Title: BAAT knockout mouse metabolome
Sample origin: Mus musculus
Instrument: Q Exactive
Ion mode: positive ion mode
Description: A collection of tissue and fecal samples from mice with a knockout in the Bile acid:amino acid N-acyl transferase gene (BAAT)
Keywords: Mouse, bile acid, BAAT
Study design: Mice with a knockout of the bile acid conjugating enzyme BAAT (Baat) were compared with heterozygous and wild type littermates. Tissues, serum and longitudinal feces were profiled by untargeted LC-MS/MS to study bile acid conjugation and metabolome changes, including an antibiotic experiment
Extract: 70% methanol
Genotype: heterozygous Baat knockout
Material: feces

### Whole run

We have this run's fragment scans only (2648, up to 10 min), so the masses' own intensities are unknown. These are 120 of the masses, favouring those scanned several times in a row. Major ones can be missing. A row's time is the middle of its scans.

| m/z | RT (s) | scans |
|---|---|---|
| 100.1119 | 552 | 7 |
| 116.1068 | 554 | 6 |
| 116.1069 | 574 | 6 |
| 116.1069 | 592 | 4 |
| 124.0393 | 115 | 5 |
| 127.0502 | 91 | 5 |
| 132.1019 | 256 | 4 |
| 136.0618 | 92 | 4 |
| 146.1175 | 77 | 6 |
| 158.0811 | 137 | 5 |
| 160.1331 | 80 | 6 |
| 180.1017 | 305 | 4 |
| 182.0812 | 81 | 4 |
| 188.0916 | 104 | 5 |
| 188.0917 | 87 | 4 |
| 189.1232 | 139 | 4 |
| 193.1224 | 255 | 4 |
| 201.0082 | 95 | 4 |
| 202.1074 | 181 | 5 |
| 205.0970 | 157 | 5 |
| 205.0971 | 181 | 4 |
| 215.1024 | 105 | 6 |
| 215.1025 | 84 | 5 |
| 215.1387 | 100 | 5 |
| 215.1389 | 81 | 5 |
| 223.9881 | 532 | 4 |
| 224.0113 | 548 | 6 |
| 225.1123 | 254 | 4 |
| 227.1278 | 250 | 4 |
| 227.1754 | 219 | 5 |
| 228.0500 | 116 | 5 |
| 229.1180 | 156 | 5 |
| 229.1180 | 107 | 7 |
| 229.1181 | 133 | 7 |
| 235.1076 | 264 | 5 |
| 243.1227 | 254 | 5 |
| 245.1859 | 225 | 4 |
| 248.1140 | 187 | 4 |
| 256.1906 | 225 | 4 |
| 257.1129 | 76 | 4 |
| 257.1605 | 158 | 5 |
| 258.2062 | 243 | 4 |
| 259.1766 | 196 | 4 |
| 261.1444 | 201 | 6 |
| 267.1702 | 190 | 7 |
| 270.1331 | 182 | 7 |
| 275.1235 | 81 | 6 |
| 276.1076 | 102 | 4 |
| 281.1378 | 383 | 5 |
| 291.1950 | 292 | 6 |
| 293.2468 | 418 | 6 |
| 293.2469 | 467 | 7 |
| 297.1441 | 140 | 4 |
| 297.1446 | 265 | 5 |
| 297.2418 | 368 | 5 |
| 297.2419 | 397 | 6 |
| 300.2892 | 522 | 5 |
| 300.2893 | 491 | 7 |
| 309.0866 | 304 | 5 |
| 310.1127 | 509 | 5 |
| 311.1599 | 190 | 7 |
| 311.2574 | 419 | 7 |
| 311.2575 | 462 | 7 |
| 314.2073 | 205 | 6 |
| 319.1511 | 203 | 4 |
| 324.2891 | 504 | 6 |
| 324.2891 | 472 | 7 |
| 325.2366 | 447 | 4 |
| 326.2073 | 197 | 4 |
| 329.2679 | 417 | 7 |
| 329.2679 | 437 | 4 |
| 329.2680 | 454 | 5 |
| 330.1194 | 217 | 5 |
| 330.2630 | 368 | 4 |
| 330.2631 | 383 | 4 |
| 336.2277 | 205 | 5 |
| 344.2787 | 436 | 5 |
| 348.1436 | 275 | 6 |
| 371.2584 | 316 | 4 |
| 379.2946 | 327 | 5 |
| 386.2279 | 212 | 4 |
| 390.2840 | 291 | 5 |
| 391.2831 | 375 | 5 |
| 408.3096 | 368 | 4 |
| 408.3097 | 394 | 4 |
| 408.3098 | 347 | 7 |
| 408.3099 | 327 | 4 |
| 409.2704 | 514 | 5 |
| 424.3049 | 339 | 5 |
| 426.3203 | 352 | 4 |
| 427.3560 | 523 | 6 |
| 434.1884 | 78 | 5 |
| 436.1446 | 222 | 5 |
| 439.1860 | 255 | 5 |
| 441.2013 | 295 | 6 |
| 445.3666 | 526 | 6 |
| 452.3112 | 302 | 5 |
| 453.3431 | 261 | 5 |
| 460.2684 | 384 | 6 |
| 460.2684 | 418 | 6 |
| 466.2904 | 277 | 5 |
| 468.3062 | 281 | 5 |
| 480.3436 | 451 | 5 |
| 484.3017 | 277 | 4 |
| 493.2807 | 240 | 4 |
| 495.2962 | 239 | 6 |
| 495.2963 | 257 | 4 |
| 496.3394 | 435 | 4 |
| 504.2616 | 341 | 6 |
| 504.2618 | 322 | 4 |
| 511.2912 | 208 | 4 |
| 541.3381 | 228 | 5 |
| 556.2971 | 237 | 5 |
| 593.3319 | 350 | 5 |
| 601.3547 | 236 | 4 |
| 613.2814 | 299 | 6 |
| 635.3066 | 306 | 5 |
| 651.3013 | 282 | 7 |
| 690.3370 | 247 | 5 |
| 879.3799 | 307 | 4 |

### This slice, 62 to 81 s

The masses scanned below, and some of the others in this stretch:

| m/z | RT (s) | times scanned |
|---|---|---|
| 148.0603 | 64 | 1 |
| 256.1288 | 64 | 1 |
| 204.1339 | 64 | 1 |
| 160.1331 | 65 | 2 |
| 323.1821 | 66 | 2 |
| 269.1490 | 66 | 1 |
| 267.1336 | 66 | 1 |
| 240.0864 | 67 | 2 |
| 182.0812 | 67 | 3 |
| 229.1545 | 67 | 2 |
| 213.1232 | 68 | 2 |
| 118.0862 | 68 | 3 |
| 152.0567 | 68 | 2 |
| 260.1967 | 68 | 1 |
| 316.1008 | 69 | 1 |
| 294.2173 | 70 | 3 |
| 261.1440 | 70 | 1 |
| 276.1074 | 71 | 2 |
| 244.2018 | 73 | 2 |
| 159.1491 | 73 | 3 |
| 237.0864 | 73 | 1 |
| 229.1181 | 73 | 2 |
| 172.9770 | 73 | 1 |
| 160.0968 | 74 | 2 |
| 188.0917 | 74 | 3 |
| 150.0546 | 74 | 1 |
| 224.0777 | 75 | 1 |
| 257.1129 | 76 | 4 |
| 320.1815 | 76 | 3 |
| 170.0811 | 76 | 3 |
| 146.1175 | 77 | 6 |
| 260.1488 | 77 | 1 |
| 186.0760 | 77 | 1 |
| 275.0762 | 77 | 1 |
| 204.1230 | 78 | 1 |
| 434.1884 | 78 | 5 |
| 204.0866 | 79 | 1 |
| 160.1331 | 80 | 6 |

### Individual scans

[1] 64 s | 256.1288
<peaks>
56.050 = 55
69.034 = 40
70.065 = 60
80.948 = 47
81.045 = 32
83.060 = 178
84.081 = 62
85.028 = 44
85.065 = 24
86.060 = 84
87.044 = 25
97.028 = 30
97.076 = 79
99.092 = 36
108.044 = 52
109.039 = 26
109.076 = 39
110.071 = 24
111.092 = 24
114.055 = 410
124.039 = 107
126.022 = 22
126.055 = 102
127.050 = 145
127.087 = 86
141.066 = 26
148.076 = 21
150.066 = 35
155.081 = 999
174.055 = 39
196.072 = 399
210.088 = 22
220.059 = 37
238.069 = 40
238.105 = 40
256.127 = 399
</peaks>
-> Best ion formula, uncertain: C11H18N3O4+. Another ion of the same compound would help confirm this. (p = 0.53).
Peak assignments: m/z 56.050 C3H6N+ | m/z 69.034 C4H5O+ (loss of C7H13N3O3) | m/z 70.065 C4H8N+ (loss of C7H10N2O4) | m/z 83.060 C4H7N2+ (loss of C7H11NO4) | m/z 84.081 C5H10N+ (loss of C6H8N2O4) | m/z 85.028 C4H5O2+ (loss of C7H13N3O2) | m/z 86.060 C4H8NO+ (loss of C7H10N2O3) | m/z 97.076 C5H9N2+ (loss of C6H9NO4) | m/z 108.044 C6H6NO+ (loss of C5H12N2O3) | m/z 114.055 C5H8NO2+ (loss of C6H10N2O2) | m/z 124.039 C6H6NO2+ (loss of C5H12N2O2) | m/z 126.055 C6H8NO2+ (loss of C5H10N2O2) | m/z 127.050 C5H7N2O2+ (loss of C6H11NO2) | m/z 127.087 C6H11N2O+ (loss of C5H7NO3) | m/z 155.081 C7H11N2O2+ (loss of C4H7NO2) | m/z 196.072 C8H10N3O3+ (loss of C3H8O) | m/z 256.127 precursor

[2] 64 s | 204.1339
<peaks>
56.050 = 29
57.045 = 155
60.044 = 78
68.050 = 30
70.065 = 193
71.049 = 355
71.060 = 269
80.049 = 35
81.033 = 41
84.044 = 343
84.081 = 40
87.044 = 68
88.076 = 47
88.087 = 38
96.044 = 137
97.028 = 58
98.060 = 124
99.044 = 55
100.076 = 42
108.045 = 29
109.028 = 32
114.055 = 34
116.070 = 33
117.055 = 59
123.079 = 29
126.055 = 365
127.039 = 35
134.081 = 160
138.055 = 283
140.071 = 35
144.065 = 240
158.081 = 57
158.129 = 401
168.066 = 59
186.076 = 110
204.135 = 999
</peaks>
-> Likely formula C8H17N3O3 ([M+H]+, ion C8H18N3O3+). (p = 0.93).
Candidates for C8H17N3O3 [M+H]+, with the chance of each: 19% CN=C(NC)NCCCC(O)C(=O)O (in silico) | 81% not listed
Peak assignments: m/z 56.050 C3H6N+ (loss of C5H12N2O3) | m/z 57.045 C2H5N2+ (loss of C6H13NO3) | m/z 60.044 C2H6NO+ (loss of C6H12N2O2) | m/z 68.050 C4H6N+ (loss of C4H12N2O3) | m/z 70.065 C4H8N+ (loss of C4H10N2O3) | m/z 71.049 C4H7O+ (loss of C4H11N3O2) | m/z 71.060 C3H7N2+ (loss of C5H11NO3) | m/z 80.049 C5H6N+ | m/z 81.033 C5H5O+ | m/z 84.044 C4H6NO+ (loss of C4H12N2O2) | m/z 84.081 C5H10N+ (loss of C3H8N2O3) | m/z 87.044 C4H7O2+ (loss of C4H11N3O) | m/z 88.076 C4H10NO+ (loss of C4H8N2O2) | m/z 88.087 C3H10N3+ (loss of C5H8O3) | m/z 96.044 C5H6NO+ | m/z 97.028 C5H5O2+ | m/z 98.060 C5H8NO+ (loss of C3H10N2O2) | m/z 99.044 C5H7O2+ (loss of C3H11N3O) | m/z 100.076 C5H10NO+ (loss of C3H8N2O2) | m/z 108.045 C6H6NO+ | m/z 109.028 C6H5O2+ | m/z 114.055 C5H8NO2+ (loss of C3H10N2O) | m/z 116.070 C5H10NO2+ (loss of C3H8N2O) | m/z 117.055 C5H9O3+ (loss of C3H9N3) | m/z 126.055 C6H8NO2+ | m/z 134.081 C5H12NO3+ (loss of C3H6N2) | m/z 140.071 C7H10NO2+ | m/z 144.065 C6H10NO3+ (loss of C2H8N2) | m/z 158.081 C7H12NO3+ (loss of CH6N2) | m/z 158.129 C7H16N3O+ (loss of CH2O2) | m/z 204.135 precursor

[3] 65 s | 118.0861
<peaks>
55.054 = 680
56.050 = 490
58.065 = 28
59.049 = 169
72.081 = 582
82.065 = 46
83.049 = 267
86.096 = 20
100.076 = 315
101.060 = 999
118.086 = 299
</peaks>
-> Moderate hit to 5-aminopentanoate, NCCCCC(=O)O; C5H11NO2 as [M+H]+. The formula is firmer than the structure. Alternative with the same formula: 3-Amino-2,2-dimethylpropanoic acid (CC(C)(CN)C(=O)O).
Peak assignments: m/z 55.054 C4H7+ (loss of CH5NO2) | m/z 56.050 C3H6N+ (loss of C2H6O2) | m/z 59.049 C3H7O+ (loss of C2H5NO) | m/z 72.081 C4H10N+ (loss of CH2O2) | m/z 82.065 C5H8N+ (loss of 2 H2O) | m/z 83.049 C5H7O+ (loss of H2O + NH3) | m/z 100.076 C5H10NO+ (loss of H2O) | m/z 101.060 C5H9O2+ (loss of NH3) | m/z 118.086 precursor

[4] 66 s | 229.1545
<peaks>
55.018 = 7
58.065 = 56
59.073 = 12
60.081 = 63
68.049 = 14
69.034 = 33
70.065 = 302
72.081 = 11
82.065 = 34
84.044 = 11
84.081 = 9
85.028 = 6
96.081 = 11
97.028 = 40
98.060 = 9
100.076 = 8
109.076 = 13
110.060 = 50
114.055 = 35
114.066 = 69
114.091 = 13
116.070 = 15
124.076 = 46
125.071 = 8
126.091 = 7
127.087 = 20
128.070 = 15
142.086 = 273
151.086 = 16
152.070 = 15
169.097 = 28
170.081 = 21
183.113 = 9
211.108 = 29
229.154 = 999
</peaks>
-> [M]+ of C11H21N2O3; best candidate, uncertain: Tmap, CC(C(=O)N1CCCC1C(=O)[O-])[N+](C)(C)C. (p = 0.66).
Candidates for C11H20N2O3 [M]+, with the chance of each: 66% Tmap, CC(C(=O)N1CCCC1C(=O)[O-])[N+](C)(C)C | 34% not listed
Peak assignments: m/z 58.065 C3H8N+ (loss of C8H13NO3) | m/z 60.081 C3H10N+ (loss of C8H11NO3) | m/z 68.049 C4H6N+ (loss of C7H15NO3) | m/z 69.034 C4H5O+ (loss of C7H16N2O2) | m/z 70.065 C4H8N+ (loss of C7H13NO3) | m/z 82.065 C5H8N+ (loss of C6H13NO3) | m/z 97.028 C5H5O2+ (loss of C6H16N2O) | m/z 109.076 C6H9N2+ (loss of C5H12O3) | m/z 110.060 C6H8NO+ (loss of C5H13NO2) | m/z 114.055 C5H8NO2+ (loss of C6H13NO) | m/z 114.091 C6H12NO+ (loss of C5H9NO2) | m/z 124.076 C7H10NO+ (loss of C4H11NO2) | m/z 127.087 C6H11N2O+ (loss of C5H10O2) | m/z 128.070 C6H10NO2+ (loss of C5H11NO) | m/z 142.086 C7H12NO2+ (loss of C4H9NO) | m/z 151.086 C8H11N2O+ | m/z 152.070 C8H10NO2+ | m/z 169.097 C8H13N2O2+ (loss of C3H8O) | m/z 170.081 C8H12NO3+ (loss of C3H9N) | m/z 229.154 precursor

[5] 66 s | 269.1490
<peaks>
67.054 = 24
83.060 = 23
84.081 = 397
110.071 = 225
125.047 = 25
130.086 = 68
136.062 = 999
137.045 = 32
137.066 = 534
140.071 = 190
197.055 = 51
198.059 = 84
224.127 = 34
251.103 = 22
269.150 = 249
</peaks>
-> Best ion formula, uncertain: C13H21N2O4+. May be an in-source fragment.

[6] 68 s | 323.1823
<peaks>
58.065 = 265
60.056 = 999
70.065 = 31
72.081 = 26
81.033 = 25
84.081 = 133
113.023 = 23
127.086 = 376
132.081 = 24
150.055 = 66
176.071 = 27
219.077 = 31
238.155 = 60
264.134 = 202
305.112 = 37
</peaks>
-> Best ion formula, uncertain: C14H23N6O3+. (p = 0.58).
Peak assignments: m/z 58.065 C3H8N+ | m/z 84.081 C5H10N+ | m/z 127.086 C6H11N2O+ (loss of C8H12N4O2) | m/z 150.055 C8H8NO2+ (loss of C6H15N5O) | m/z 238.155 C12H20N3O2+ (loss of C2H3N3O) | m/z 264.134 C13H18N3O3+ (loss of CH5N3)

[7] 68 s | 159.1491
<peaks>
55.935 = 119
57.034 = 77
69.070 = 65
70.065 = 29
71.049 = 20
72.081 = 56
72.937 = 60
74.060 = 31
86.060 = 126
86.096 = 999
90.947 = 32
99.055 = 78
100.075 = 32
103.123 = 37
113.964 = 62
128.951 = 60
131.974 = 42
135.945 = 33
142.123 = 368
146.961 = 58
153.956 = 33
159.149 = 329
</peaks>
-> [M+H]+ of C8H18N2O. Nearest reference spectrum C3:0 Cadaverine, CCC(=O)NCCCCCN; the fit is partial, so an isomer is as likely.
Peak assignments: m/z 57.034 C3H5O+ (loss of C5H14N2) | m/z 69.070 C5H9+ (loss of C3H10N2O) | m/z 72.081 C4H10N+ (loss of C4H9NO) | m/z 74.060 C3H8NO+ (loss of C5H11N) | m/z 86.060 C4H8NO+ (loss of C4H11N) | m/z 86.096 C5H12N+ (loss of C3H7NO) | m/z 100.075 C5H10NO+ (loss of C3H9N) | m/z 103.123 C5H15N2+ (loss of C3H4O) | m/z 142.123 C8H16NO+ (loss of NH3) | m/z 159.149 precursor

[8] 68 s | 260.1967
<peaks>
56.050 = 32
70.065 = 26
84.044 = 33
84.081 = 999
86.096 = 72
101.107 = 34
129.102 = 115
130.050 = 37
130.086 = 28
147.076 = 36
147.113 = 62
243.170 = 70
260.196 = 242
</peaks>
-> [M+H]+ of C12H25N3O3; a weak lead is H-Lys-Leu-OH, CC(C)CC(NC(=O)C(N)CCCCN)C(=O)O or something close to it. (p = 0.57).
Peak assignments: m/z 84.081 C5H10N+ (loss of C7H16N2O3) | m/z 86.096 C5H12N+ (loss of C7H14N2O3) | m/z 129.102 C6H13N2O+ (loss of C6H13NO2) | m/z 147.113 C6H15N2O2+ (loss of C6H11NO) | m/z 243.170 C12H23N2O3+ (loss of NH3) | m/z 260.196 precursor

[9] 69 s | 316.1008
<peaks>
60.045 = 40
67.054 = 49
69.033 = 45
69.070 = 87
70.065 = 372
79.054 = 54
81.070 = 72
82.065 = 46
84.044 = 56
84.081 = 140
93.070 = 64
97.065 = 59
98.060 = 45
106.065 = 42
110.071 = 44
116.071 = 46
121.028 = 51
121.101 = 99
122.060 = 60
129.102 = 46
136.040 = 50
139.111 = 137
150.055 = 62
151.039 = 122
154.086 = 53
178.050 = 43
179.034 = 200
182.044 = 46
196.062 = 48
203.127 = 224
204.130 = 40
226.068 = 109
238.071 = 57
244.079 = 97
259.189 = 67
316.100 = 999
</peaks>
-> [M+Na]+ of C11H19NO8; best candidate, uncertain: N-Acetylmuramic Acid, CC(=O)NC1C(O)OC(CO)C(O)C1OC(C)C(=O)O. (p = 0.63).
Candidates for C11H19NO8 [M+Na]+, with the chance of each: 63% N-Acetylmuramic Acid, CC(=O)NC1C(O)OC(CO)C(O)C1OC(C)C(=O)O | 37% not listed
Peak assignments: m/z 60.045 C2H6NO+ | m/z 67.054 C5H7+ | m/z 69.033 C4H5O+ | m/z 69.070 C5H9+ | m/z 70.065 C4H8N+ | m/z 79.054 C6H7+ | m/z 81.070 C6H9+ | m/z 82.065 C5H8N+ | m/z 84.044 C4H6NO+ | m/z 84.081 C5H10N+ | m/z 93.070 C7H9+ | m/z 97.065 C6H9O+ | m/z 98.060 C5H8NO+ | m/z 106.065 C7H8N+ | m/z 116.071 C5H10NO2+ | m/z 121.028 C7H5O2+ | m/z 121.101 C9H13+ (loss of C2H6NNaO8) | m/z 122.060 C7H8NO+ | m/z 136.040 C7H6NO2+ | m/z 139.111 C9H15O+ (loss of C2H4NNaO7) | m/z 150.055 C8H8NO2+ | m/z 151.039 C8H7O3+ | m/z 154.086 C8H12NO2+ (loss of C3H7NaO6) | m/z 178.050 C9H8NO3+ | m/z 179.034 C9H7O4+ | m/z 182.044 C8H8NO4+ | m/z 203.127 C10H19O4+ (loss of CNNaO4) | m/z 226.068 C8H13NNaO5+ (loss of C3H6O3) | m/z 238.071 C11H12NO5+ | m/z 244.079 C8H15NNaO6+ (loss of C3H4O2) | m/z 316.100 precursor

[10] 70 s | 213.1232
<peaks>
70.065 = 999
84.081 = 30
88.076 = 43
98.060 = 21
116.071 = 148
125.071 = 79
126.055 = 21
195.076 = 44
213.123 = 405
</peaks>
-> [M+H]+ of C10H16N2O3; probably Pro-Pro, O=C(O)C1CCCN1C(=O)C1CCCN1 or a near isomer. (p = 0.71). Class: Carboxylic acids and derivatives.
Peak assignments: m/z 70.065 C4H8N+ (loss of C6H9NO3) | m/z 88.076 C4H10NO+ (loss of C6H7NO2) | m/z 116.071 C5H10NO2+ (loss of C5H7NO) | m/z 125.071 C6H9N2O+ (loss of C4H8O2) | m/z 213.123 precursor

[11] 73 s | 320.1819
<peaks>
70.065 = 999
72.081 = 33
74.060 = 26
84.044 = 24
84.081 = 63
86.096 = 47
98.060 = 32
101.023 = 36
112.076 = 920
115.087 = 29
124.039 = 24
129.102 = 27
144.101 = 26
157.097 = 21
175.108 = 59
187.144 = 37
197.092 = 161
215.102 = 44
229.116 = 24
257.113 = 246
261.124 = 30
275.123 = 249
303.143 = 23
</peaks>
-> Small ions: 112.076 C6H10NO+, 84.081 C5H10N+, 70.065 C4H8N+. Possible markers: 70.065 (proline immonium). Formula: undetermined. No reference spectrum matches.

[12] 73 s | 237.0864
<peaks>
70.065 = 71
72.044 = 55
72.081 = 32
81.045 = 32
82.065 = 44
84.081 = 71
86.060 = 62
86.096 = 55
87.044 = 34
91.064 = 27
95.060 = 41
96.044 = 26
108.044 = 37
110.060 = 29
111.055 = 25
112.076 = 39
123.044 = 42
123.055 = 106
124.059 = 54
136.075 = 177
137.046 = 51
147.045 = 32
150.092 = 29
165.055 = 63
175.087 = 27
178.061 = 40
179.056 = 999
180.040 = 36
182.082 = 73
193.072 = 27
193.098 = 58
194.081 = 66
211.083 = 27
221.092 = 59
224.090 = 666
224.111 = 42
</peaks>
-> The ion is C11H13N2O4+. A better scan would help confirm this.

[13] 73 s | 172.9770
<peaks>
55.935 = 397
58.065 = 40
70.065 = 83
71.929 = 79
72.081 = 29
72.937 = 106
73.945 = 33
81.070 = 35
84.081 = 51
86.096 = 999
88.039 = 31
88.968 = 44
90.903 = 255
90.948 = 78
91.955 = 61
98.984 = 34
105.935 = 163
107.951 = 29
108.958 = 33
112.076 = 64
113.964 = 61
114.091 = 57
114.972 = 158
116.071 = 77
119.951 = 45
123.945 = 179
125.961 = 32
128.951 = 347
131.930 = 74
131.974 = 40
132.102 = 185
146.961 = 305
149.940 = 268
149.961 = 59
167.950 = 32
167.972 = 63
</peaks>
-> Reads as inorganic or metal-containing ion. (p = 0.80)

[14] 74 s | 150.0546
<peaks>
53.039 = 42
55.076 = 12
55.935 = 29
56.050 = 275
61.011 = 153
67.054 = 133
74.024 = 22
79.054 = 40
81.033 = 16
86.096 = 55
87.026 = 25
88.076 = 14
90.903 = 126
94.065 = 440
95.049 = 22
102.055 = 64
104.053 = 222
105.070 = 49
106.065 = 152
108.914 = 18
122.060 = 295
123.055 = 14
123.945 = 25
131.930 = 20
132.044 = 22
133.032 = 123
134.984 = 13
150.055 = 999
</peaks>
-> Likely Pyridoxal, Cc1ncc(CO)c(C=O)c1O (C8H9NO3, [M+H-H2O]+).

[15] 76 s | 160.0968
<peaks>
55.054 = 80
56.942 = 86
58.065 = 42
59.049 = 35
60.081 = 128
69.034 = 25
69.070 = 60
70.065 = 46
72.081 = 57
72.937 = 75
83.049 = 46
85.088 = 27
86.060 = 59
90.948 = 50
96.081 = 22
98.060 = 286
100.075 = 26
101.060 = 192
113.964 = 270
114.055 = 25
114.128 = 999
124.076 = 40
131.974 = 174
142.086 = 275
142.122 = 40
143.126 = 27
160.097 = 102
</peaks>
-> Likely formula C7H13NO3 ([M+H]+, ion C7H14NO3+).

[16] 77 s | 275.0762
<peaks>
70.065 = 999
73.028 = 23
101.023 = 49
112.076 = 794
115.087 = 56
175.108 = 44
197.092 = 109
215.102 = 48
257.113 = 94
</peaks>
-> Small ions: 112.076 C6H10NO+, 70.065 C4H8N+. Possible markers: 70.065 (proline immonium). Tentative formulas, best first: C12H11N4O4+, score 0.09. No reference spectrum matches.

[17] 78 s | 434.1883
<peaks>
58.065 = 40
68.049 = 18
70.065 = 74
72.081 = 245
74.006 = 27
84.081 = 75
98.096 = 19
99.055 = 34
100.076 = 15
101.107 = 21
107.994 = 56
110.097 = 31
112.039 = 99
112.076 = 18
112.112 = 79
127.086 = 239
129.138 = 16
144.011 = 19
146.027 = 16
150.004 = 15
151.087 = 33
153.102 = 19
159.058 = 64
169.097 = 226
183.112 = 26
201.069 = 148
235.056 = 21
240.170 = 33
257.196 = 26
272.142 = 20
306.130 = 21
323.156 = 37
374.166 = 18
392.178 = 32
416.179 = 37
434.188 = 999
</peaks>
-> Likely formula C17H31N5O4S2 ([M+H]+, ion C17H32N5O4S2+). (p = 0.85).
Peak assignments: m/z 58.065 C3H8N+ | m/z 68.049 C4H6N+ | m/z 70.065 C4H8N+ | m/z 72.081 C4H10N+ | m/z 74.006 C2H4NS+ | m/z 84.081 C5H10N+ | m/z 98.096 C6H12N+ | m/z 99.055 C4H7N2O+ | m/z 100.076 C5H10NO+ | m/z 101.107 C5H13N2+ | m/z 107.994 C2H6NS2+ | m/z 110.097 C7H12N+ | m/z 112.039 C5H6NO2+ | m/z 112.076 C6H10NO+ | m/z 112.112 C7H14N+ | m/z 127.086 C6H11N2O+ | m/z 129.138 C7H17N2+ | m/z 144.011 C5H6NO2S+ | m/z 146.027 C5H8NO2S+ | m/z 151.087 C8H11N2O+ | m/z 153.102 C8H13N2O+ | m/z 159.058 C6H11N2OS+ | m/z 169.097 C8H13N2O2+ | m/z 183.112 C9H15N2O2+ | m/z 235.056 C8H15N2O2S2+ (loss of C9H17N3O2) | m/z 240.170 C12H22N3O2+ (loss of C5H10N2O2S2) | m/z 257.196 C12H25N4O2+ (loss of C5H7NO2S2) | m/z 272.142 C12H22N3O2S+ (loss of C5H10N2O2S) | m/z 306.130 C12H24N3O2S2+ (loss of C5H8N2O2) | m/z 323.156 C12H27N4O2S2+ (loss of C5H5NO2) | m/z 374.166 C15H28N5O2S2+ (loss of C2H4O2) | m/z 392.178 C15H30N5O3S2+ (loss of C2H2O) | m/z 416.179 C17H30N5O3S2+ (loss of H2O) | m/z 434.188 precursor

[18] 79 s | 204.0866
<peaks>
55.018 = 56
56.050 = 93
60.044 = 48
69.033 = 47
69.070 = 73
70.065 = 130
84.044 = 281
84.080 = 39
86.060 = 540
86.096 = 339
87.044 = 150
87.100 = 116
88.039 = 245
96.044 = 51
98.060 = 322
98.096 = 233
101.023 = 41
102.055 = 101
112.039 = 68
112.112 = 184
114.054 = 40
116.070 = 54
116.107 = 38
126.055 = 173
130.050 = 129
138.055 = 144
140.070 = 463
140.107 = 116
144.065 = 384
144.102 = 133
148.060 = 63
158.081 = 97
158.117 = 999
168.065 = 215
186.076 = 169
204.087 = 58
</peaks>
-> Likely formula C8H13NO5 ([M+H]+, ion C8H14NO5+). (p = 0.92).
Candidates for C8H13NO5 [M+H]+, with the chance of each: 24% 2-(propanoylamino)pentanedioic acid, CCC(=O)NC(CCC(=O)O)C(=O)O | 76% not listed
Peak assignments: m/z 55.018 C3H3O+ (loss of C5H11NO4) | m/z 56.050 C3H6N+ (loss of C5H8O5) | m/z 60.044 C2H6NO+ (loss of C6H8O4) | m/z 69.033 C4H5O+ (loss of C4H9NO4) | m/z 69.070 C5H9+ (loss of C3H5NO5) | m/z 70.065 C4H8N+ (loss of C4H6O5) | m/z 84.044 C4H6NO+ (loss of C4H8O4) | m/z 86.060 C4H8NO+ (loss of C4H6O4) | m/z 86.096 C5H12N+ (loss of C3H2O5) | m/z 87.044 C4H7O2+ (loss of C4H7NO3) | m/z 88.039 C3H6NO2+ (loss of C5H8O3) | m/z 96.044 C5H6NO+ (loss of C3H8O4) | m/z 98.060 C5H8NO+ (loss of C3H6O4) | m/z 98.096 C6H12N+ (loss of C2H2O5) | m/z 101.023 C4H5O3+ (loss of C4H9NO2) | m/z 102.055 C4H8NO2+ (loss of C4H6O3) | m/z 112.039 C5H6NO2+ (loss of C3H8O3) | m/z 114.054 C5H8NO2+ (loss of C3H6O3) | m/z 116.070 C5H10NO2+ (loss of C3H4O3) | m/z 126.055 C6H8NO2+ (loss of C2H6O3) | m/z 130.050 C5H8NO3+ (loss of C3H6O2) | m/z 138.055 C7H8NO2+ | m/z 140.070 C7H10NO2+ (loss of CH2O2 + H2O) | m/z 144.065 C6H10NO3+ (loss of C2H4O2) | m/z 148.060 C5H10NO4+ (loss of C3H4O) | m/z 158.081 C7H12NO3+ (loss of CH2O2) | m/z 168.065 C8H10NO3+ (loss of 2 H2O) | m/z 186.076 C8H12NO4+ (loss of H2O) | m/z 204.087 precursor

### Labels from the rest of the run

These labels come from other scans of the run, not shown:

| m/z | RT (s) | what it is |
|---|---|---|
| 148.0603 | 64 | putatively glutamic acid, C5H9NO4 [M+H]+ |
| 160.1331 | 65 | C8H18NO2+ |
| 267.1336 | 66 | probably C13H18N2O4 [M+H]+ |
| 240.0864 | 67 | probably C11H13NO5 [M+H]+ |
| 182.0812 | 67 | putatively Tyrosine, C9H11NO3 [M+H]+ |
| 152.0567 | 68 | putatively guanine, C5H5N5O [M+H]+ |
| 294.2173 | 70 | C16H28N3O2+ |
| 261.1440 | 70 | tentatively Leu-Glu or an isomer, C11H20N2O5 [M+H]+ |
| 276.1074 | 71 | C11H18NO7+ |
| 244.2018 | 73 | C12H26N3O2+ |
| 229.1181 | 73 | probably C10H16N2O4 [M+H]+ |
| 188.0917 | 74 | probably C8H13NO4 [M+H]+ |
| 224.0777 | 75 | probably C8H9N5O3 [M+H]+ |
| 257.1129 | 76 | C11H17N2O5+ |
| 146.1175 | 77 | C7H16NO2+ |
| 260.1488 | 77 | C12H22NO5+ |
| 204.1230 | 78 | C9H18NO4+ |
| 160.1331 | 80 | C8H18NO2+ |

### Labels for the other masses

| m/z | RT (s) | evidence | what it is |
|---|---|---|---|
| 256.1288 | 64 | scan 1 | tentatively C11H18N3O4+ |
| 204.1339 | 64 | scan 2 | probably C8H17N3O3 [M+H]+ |
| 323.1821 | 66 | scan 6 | tentatively C14H23N6O3+ |
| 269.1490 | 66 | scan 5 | tentatively C13H21N2O4+ |
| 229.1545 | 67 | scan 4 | tentatively Tmap, C11H21N2O3 [M]+ |
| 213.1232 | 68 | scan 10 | likely Pro-Pro or an isomer, C10H16N2O3 [M+H]+ |
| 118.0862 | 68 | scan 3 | tentatively 5-aminopentanoate or an isomer, C5H11NO2 [M+H]+ |
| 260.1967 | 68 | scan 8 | tentatively H-Lys-Leu-OH or an isomer, C12H25N3O3 [M+H]+ |
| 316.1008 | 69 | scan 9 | tentatively N-Acetylmuramic Acid, C11H19NO8 [M+Na]+ |
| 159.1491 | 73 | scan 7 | tentatively C3:0 Cadaverine or an isomer, C8H18N2O [M+H]+ |
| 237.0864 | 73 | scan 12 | probably C11H13N2O4+ |
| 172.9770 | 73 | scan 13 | probably an inorganic or metal-containing ion |
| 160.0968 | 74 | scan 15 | probably C7H13NO3 [M+H]+ |
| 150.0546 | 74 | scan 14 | likely Pyridoxal, C8H9NO3 [M+H-H2O]+ |
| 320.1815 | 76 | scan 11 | unknown |
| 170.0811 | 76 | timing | probably [M+H-H2O]+ of the molecule that gives 188.0917 (C8H13NO4) |
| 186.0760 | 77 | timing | probably [M+H-H2O]+ of the molecule that gives 204.0866 (C8H13NO5) |
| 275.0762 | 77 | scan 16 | unknown |
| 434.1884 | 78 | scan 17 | probably C17H31N5O4S2 [M+H]+ |
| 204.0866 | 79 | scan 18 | probably C8H13NO5 [M+H]+ |

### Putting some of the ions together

- At 74 s, 2 masses probably come from one molecule, C8H13NO4: 188.0917 [M+H]+ and 170.0811 [M+H-H2O]+.
- At 79 s, 2 masses probably come from one molecule, C8H13NO5: 204.0866 [M+H]+ and 186.0760 [M+H-H2O]+.